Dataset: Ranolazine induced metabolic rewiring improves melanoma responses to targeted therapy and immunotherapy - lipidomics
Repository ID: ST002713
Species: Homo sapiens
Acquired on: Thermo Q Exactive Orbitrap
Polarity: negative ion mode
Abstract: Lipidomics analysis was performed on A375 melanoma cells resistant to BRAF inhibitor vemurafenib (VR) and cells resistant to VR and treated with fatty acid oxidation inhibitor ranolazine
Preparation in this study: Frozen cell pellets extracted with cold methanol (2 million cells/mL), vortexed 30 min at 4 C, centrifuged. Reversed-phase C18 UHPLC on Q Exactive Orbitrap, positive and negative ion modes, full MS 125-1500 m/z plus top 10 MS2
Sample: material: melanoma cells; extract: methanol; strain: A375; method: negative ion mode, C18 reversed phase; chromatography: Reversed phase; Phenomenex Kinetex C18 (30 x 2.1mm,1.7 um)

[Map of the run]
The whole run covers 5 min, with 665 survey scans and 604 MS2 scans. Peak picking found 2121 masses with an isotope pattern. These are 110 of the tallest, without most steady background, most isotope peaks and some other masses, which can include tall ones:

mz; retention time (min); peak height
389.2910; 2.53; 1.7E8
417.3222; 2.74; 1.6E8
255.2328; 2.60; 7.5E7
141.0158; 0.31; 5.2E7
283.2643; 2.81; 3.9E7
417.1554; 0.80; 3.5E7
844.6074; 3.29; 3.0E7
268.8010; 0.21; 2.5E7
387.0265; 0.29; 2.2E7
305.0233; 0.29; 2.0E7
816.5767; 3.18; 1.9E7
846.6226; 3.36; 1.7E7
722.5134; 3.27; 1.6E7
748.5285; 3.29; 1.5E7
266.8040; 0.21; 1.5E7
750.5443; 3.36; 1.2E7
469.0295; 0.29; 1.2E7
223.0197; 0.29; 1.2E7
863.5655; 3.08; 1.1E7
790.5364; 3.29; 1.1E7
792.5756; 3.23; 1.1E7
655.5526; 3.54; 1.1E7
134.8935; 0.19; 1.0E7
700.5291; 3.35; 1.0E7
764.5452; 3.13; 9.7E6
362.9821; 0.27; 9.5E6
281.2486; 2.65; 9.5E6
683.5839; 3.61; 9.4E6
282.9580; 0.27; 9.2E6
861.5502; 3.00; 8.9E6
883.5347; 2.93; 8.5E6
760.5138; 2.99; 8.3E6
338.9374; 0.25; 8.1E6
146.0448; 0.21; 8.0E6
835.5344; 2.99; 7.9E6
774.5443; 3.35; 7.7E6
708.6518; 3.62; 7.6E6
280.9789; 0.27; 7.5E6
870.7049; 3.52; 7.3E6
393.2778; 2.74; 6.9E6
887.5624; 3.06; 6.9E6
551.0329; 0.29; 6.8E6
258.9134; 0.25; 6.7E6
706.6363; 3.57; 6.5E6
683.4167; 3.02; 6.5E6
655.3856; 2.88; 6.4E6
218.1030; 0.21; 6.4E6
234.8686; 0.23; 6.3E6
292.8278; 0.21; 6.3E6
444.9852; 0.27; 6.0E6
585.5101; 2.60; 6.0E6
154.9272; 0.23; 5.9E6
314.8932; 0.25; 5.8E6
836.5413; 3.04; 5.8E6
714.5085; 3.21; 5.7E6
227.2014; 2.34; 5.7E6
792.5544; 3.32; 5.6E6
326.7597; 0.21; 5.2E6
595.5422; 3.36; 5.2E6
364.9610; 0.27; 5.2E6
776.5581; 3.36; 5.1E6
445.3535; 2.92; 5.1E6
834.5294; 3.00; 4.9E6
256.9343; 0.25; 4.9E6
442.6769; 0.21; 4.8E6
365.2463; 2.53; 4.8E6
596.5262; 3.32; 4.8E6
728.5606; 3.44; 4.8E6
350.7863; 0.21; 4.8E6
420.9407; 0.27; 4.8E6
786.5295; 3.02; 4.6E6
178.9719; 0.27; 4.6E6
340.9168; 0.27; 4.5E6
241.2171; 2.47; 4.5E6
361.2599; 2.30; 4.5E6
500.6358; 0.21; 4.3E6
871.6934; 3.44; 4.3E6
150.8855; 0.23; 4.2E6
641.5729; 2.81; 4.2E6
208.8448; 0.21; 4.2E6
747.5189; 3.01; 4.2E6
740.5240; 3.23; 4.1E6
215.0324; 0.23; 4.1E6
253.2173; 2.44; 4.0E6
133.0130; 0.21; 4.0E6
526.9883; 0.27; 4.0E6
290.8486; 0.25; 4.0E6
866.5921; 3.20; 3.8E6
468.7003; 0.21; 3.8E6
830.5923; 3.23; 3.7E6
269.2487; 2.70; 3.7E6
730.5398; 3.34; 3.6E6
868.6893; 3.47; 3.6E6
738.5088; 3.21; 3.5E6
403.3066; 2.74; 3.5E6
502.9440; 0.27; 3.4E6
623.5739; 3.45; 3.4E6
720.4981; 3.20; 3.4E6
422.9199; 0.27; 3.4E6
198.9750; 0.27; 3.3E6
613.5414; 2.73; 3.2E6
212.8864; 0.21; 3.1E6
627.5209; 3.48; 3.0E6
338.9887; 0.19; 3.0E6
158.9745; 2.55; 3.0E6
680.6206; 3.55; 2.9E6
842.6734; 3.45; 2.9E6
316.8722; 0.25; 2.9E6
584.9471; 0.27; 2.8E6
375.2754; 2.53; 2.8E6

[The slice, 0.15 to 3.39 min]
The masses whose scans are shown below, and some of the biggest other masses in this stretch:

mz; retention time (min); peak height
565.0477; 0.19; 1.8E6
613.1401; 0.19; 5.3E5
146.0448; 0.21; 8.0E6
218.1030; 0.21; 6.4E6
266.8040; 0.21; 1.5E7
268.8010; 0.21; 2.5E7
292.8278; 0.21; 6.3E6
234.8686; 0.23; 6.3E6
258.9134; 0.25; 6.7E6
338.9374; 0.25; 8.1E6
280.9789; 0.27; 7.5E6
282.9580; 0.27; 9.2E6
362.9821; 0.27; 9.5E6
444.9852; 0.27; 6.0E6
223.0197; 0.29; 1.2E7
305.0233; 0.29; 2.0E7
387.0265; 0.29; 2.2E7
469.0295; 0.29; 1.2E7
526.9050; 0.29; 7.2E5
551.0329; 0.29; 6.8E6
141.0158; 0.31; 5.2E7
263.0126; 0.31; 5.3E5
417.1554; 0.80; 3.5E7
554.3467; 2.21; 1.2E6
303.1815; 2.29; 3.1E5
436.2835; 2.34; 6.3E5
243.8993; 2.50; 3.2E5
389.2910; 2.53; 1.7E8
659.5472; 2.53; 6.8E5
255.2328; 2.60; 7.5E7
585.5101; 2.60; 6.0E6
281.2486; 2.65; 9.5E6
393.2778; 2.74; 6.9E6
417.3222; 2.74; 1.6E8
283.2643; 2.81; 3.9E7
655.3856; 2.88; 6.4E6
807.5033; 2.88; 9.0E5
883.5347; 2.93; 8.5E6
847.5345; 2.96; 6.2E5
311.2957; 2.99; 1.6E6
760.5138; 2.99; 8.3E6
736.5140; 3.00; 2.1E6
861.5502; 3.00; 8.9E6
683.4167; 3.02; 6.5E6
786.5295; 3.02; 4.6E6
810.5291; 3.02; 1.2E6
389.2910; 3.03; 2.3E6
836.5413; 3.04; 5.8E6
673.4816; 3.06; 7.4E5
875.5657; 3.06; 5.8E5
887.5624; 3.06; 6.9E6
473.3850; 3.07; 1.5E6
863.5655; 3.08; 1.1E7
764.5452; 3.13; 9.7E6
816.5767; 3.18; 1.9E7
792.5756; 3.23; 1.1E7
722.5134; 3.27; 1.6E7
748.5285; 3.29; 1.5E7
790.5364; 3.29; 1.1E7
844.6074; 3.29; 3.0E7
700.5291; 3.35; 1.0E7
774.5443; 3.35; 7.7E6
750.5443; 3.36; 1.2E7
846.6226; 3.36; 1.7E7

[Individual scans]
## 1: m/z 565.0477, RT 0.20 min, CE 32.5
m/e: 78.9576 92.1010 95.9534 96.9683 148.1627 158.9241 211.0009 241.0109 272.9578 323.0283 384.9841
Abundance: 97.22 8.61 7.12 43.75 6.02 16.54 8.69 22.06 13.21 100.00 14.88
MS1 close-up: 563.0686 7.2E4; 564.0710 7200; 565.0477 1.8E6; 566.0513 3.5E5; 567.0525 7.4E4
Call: Assigned product ions: 384.9841 C9H11N2O11P2-, 323.0283 C9H12N2O9P-. C15H24N2O17P2, seen as [M-H]-. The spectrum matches Uridine diphosphate glucose, O=c1ccn(C2OC(COP(=O)(O)OP(=O)(O)OC3OC(CO)C(O)C(O)C3O)C(O)C2O)c(=O)[nH]1 (MSI level 2). A positional isomer or stereoisomer could give the same spectrum.

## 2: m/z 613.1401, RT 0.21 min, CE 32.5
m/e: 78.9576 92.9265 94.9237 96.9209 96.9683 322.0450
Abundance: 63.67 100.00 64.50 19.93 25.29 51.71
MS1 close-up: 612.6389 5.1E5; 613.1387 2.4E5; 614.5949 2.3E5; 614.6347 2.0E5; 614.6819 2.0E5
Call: C20H30N4O16P-; most likely C20H31N4O16P as [M-H]-. No structure assigned. Much of the strong signal is not assigned to this ion. The spectrum may be mixed.

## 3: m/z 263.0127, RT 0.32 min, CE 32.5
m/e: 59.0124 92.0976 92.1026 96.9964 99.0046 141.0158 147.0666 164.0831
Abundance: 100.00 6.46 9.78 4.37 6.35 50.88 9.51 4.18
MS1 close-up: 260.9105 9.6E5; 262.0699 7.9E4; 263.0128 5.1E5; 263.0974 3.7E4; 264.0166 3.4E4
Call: Reads as salt cluster ion (C6H10O7Na3-).

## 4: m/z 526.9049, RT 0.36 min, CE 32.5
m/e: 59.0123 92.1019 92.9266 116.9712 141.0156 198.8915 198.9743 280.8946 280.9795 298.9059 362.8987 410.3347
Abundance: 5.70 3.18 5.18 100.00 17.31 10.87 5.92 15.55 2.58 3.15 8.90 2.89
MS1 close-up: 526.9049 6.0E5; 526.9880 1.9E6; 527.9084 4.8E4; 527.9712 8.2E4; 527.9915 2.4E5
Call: Reads as inorganic or metal-containing ion. The spectrum may be mixed.

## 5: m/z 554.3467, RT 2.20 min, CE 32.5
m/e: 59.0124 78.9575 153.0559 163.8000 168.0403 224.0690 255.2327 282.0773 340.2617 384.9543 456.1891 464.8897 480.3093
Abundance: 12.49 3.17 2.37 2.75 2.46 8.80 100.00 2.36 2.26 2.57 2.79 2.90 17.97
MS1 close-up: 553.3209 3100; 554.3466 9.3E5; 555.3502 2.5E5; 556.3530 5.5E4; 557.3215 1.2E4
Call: Probably LPC 16:0, C24H50NO7P, as [M+CH3COO]-.

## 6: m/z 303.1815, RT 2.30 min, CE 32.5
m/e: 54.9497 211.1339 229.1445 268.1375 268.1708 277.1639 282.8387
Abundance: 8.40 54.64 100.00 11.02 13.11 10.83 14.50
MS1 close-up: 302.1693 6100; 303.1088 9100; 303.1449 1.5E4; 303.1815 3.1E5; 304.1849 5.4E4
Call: Peaks explained: 229.1445 C12H21O4-, 211.1339 C12H19O3-. The ion is C15H27O6-.

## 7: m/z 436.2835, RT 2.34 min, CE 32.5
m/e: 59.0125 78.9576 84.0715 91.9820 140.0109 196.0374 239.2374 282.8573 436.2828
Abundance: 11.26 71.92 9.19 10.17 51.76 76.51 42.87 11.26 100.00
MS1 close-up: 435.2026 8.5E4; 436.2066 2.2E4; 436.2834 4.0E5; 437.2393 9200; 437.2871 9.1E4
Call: The ion is C21H43NO6P-.

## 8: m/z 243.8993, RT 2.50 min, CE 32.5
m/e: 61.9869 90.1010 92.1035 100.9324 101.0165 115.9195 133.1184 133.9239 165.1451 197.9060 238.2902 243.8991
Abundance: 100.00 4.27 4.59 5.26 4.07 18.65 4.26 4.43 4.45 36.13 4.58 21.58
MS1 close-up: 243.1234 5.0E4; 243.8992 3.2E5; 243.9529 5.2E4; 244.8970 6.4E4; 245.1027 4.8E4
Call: Reads as inorganic or metal-containing ion. This scan alone may not settle the call.

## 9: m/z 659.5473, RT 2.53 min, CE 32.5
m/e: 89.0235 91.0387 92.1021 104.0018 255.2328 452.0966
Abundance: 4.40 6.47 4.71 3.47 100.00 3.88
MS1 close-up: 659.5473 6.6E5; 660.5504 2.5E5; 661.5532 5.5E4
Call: Fragment formulas: 255.2328 C16H31O2-, 89.0235 C3H5O3-. The ion is C38H75O8-.

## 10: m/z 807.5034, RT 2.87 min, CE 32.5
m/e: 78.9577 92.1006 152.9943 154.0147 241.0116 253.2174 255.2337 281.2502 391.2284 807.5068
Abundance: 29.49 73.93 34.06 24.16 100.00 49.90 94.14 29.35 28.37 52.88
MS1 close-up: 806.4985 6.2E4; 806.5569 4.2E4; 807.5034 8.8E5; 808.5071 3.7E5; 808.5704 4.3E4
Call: Assigned product ions: 255.2337 C16H31O2-, 241.0116 C6H10O8P-. Lipid: PI 16:0_16:1 (C41H77O13P, [M-H]-).

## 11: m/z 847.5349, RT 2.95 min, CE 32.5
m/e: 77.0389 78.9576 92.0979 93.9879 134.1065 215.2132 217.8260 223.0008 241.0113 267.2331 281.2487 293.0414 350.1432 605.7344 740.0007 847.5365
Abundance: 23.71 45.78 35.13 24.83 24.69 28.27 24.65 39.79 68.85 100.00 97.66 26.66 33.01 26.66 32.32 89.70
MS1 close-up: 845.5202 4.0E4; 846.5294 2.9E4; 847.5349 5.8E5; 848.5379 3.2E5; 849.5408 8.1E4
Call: phosphatidylinositol; PI 17:1_18:1; C44H81O13P; [M-H]-. Chain lengths come from the fragments; sn-positions and double-bond positions are open.

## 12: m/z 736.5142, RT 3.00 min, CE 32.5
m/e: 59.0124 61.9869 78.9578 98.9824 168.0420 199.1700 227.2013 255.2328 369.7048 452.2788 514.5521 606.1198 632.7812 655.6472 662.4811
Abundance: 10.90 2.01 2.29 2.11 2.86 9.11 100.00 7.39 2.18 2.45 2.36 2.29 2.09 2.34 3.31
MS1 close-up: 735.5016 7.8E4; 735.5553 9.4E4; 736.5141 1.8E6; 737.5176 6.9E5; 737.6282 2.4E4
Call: Fragments: 255.2328 C16H31O2-, 227.2013 C14H27O2-, 199.1700 C12H23O2-. Probably PC 28:0, C36H72NO8P, as [M+CH3COO]-.

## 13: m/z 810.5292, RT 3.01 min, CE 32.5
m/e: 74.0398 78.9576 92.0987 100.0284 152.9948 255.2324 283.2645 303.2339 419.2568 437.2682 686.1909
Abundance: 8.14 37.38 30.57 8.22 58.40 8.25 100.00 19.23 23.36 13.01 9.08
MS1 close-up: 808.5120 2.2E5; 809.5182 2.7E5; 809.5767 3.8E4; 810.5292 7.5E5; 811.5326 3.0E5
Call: Assigned ions: 419.2568 C21H40O6P-, 283.2645 C18H35O2-, 255.2324 C16H31O2-, 152.9948 C3H6O5P-. C44H77NO10P-; most likely C44H78NO10P as [M-H]-. No structure assigned. Class: Glycerophospholipids.

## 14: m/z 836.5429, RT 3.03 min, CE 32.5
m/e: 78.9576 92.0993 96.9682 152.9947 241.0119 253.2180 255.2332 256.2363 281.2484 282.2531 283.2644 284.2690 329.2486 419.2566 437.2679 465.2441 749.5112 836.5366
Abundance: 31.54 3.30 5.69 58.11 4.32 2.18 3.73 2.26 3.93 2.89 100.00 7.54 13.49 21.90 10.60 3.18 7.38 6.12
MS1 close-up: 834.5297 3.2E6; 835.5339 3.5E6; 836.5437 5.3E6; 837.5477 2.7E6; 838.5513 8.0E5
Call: Peaks explained: 749.5112 C43H74O8P-, 437.2679 C21H42O7P-, 419.2566 C21H40O6P-, 329.2486 C22H33O2-, 283.2644 C18H35O2-, 152.9947 C3H6O5P-. Fragments are those of a phosphatidylserine. Mass fits PS 18:0_22:5, C46H80NO10P, as [M-H]-. Chain lengths come from the fragments; sn-positions and double-bond positions are open.

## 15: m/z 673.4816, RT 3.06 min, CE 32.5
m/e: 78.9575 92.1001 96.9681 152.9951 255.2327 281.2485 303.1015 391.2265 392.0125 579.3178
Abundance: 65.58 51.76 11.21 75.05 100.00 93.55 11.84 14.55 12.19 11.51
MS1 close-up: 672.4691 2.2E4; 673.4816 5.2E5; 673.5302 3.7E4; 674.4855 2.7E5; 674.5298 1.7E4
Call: Fragments are those of a phosphatidic acid. Mass fits PA 16:0_18:1, C37H71O8P, as [M-H]-.

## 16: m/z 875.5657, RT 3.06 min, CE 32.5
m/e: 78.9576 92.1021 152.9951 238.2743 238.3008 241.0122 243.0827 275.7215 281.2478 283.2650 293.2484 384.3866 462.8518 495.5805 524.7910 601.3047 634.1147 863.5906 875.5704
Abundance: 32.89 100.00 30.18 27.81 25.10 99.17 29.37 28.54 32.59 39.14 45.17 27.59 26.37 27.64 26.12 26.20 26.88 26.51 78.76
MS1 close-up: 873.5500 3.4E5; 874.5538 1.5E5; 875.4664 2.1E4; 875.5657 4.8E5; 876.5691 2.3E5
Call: Peaks explained: 293.2484 C19H33O2-, 281.2478 C18H33O2-, 241.0122 C6H10O8P-, 152.9951 C3H6O5P-. [M-H]- of PI 18:0_19:2, C46H85O13P (rule-based lipid annotation).

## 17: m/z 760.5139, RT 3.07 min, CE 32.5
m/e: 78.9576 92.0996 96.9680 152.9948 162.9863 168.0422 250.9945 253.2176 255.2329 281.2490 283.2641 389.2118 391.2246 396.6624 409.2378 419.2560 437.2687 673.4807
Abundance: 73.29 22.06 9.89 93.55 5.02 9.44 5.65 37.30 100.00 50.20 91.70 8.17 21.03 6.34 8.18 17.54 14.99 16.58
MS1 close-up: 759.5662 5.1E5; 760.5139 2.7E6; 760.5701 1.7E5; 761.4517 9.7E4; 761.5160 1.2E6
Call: Fragment formulas: 283.2641 C18H35O2-, 255.2329 C16H31O2-, 152.9948 C3H6O5P-. Fragments are those of a phosphatidylserine. Mass fits PS 34:1, C40H76NO10P, as [M-H]-.

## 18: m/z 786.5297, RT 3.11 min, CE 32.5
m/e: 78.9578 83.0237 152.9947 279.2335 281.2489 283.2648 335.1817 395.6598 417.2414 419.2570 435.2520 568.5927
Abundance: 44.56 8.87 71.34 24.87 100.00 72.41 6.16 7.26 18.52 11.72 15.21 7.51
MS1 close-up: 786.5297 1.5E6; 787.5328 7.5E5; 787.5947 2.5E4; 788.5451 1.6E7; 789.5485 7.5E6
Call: Peaks explained: 283.2648 C18H35O2-, 281.2489 C18H33O2-, 152.9947 C3H6O5P-. C42H77NO10P-; most likely C42H78NO10P as [M-H]-. No structure assigned. Class: Glycerophospholipids.

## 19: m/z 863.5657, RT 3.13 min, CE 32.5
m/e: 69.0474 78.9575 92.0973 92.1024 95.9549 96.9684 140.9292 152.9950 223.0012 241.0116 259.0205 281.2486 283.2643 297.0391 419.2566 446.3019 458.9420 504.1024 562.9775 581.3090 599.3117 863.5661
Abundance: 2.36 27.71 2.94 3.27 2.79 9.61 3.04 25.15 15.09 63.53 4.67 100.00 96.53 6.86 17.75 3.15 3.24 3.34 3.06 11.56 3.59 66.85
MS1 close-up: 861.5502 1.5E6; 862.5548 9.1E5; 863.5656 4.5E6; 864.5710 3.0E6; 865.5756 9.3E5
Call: Fragments: 283.2643 C18H35O2-, 281.2486 C18H33O2-. The fragments point to phosphatidylinositol: PI 18:0_18:1, C45H85O13P, [M-H]-.

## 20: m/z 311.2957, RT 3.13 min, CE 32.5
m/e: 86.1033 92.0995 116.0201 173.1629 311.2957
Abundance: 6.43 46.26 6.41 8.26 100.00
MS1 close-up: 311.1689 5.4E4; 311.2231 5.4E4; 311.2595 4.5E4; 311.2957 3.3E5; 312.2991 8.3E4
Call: The ion is C20H39O2-.

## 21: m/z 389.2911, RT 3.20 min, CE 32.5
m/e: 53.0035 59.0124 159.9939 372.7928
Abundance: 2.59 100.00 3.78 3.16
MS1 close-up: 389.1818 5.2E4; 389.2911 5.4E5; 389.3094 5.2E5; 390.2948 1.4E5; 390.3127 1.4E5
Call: Ion formula probably C21H41O6-. The spectrum may be mixed.

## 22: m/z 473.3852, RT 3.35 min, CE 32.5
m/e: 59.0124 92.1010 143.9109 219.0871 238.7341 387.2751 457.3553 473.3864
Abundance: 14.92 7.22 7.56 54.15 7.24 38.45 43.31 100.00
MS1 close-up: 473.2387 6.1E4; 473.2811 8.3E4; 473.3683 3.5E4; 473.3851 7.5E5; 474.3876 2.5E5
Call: Ion formula probably C27H53O6-. This scan alone may not settle the call.

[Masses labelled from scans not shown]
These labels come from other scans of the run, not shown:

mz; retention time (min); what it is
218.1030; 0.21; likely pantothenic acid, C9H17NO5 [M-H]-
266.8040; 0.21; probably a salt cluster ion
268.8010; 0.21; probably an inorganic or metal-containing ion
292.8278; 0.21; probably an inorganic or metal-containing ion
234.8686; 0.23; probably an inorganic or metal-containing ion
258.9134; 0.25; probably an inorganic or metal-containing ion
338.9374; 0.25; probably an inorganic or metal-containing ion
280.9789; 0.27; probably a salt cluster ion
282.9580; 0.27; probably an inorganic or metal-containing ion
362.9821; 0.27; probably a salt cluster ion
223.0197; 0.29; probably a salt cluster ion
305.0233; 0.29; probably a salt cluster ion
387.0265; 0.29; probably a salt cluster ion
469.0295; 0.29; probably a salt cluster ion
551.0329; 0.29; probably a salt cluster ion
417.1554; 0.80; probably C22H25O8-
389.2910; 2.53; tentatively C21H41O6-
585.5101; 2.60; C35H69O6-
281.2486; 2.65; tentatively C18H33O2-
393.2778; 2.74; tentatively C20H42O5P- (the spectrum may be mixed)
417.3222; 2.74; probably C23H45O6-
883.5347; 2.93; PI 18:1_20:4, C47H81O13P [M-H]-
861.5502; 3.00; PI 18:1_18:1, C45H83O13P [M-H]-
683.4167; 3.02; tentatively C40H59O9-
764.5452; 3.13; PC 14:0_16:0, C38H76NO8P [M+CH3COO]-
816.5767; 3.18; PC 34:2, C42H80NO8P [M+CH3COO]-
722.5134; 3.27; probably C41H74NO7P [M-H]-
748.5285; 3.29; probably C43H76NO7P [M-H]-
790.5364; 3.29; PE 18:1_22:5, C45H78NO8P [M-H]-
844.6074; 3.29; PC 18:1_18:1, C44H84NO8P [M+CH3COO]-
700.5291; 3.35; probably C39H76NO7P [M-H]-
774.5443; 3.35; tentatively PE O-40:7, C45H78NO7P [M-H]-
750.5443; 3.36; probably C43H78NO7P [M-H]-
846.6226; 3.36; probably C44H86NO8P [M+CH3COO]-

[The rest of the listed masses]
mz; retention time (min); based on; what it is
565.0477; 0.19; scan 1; putatively Uridine diphosphate glucose or an isomer, C15H24N2O17P2 [M-H]-
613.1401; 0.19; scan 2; probably C20H31N4O16P [M-H]- (the spectrum may be mixed)
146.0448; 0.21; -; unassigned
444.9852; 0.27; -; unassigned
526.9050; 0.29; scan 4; probably an inorganic or metal-containing ion
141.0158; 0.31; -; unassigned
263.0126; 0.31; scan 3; probably a salt cluster ion
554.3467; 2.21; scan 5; likely LPC 16:0, C24H50NO7P [M+CH3COO]-
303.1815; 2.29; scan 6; C15H27O6-
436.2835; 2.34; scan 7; C21H43NO6P-
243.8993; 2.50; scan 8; probably an inorganic or metal-containing ion
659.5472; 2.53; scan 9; C38H75O8-
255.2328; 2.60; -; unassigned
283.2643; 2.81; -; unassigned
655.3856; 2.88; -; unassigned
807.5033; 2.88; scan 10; PI 16:0_16:1, C41H77O13P [M-H]-
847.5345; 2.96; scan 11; PI 17:1_18:1, C44H81O13P [M-H]-
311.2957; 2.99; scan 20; probably C20H39O2-
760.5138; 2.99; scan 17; PS 34:1, C40H76NO10P [M-H]-
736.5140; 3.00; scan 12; likely PC 28:0, C36H72NO8P [M+CH3COO]-
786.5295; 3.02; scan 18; probably C42H78NO10P [M-H]-
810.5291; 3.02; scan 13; probably C44H78NO10P [M-H]-
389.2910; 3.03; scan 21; tentatively C21H41O6- (the spectrum may be mixed)
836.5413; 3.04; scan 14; PS 18:0_22:5, C46H80NO10P [M-H]-
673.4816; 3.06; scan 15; PA 16:0_18:1, C37H71O8P [M-H]-
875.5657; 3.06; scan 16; PI 18:0_19:2, C46H85O13P [M-H]-
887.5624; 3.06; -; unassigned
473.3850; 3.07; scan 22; tentatively C27H53O6-
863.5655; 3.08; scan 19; PI 18:0_18:1, C45H85O13P [M-H]-
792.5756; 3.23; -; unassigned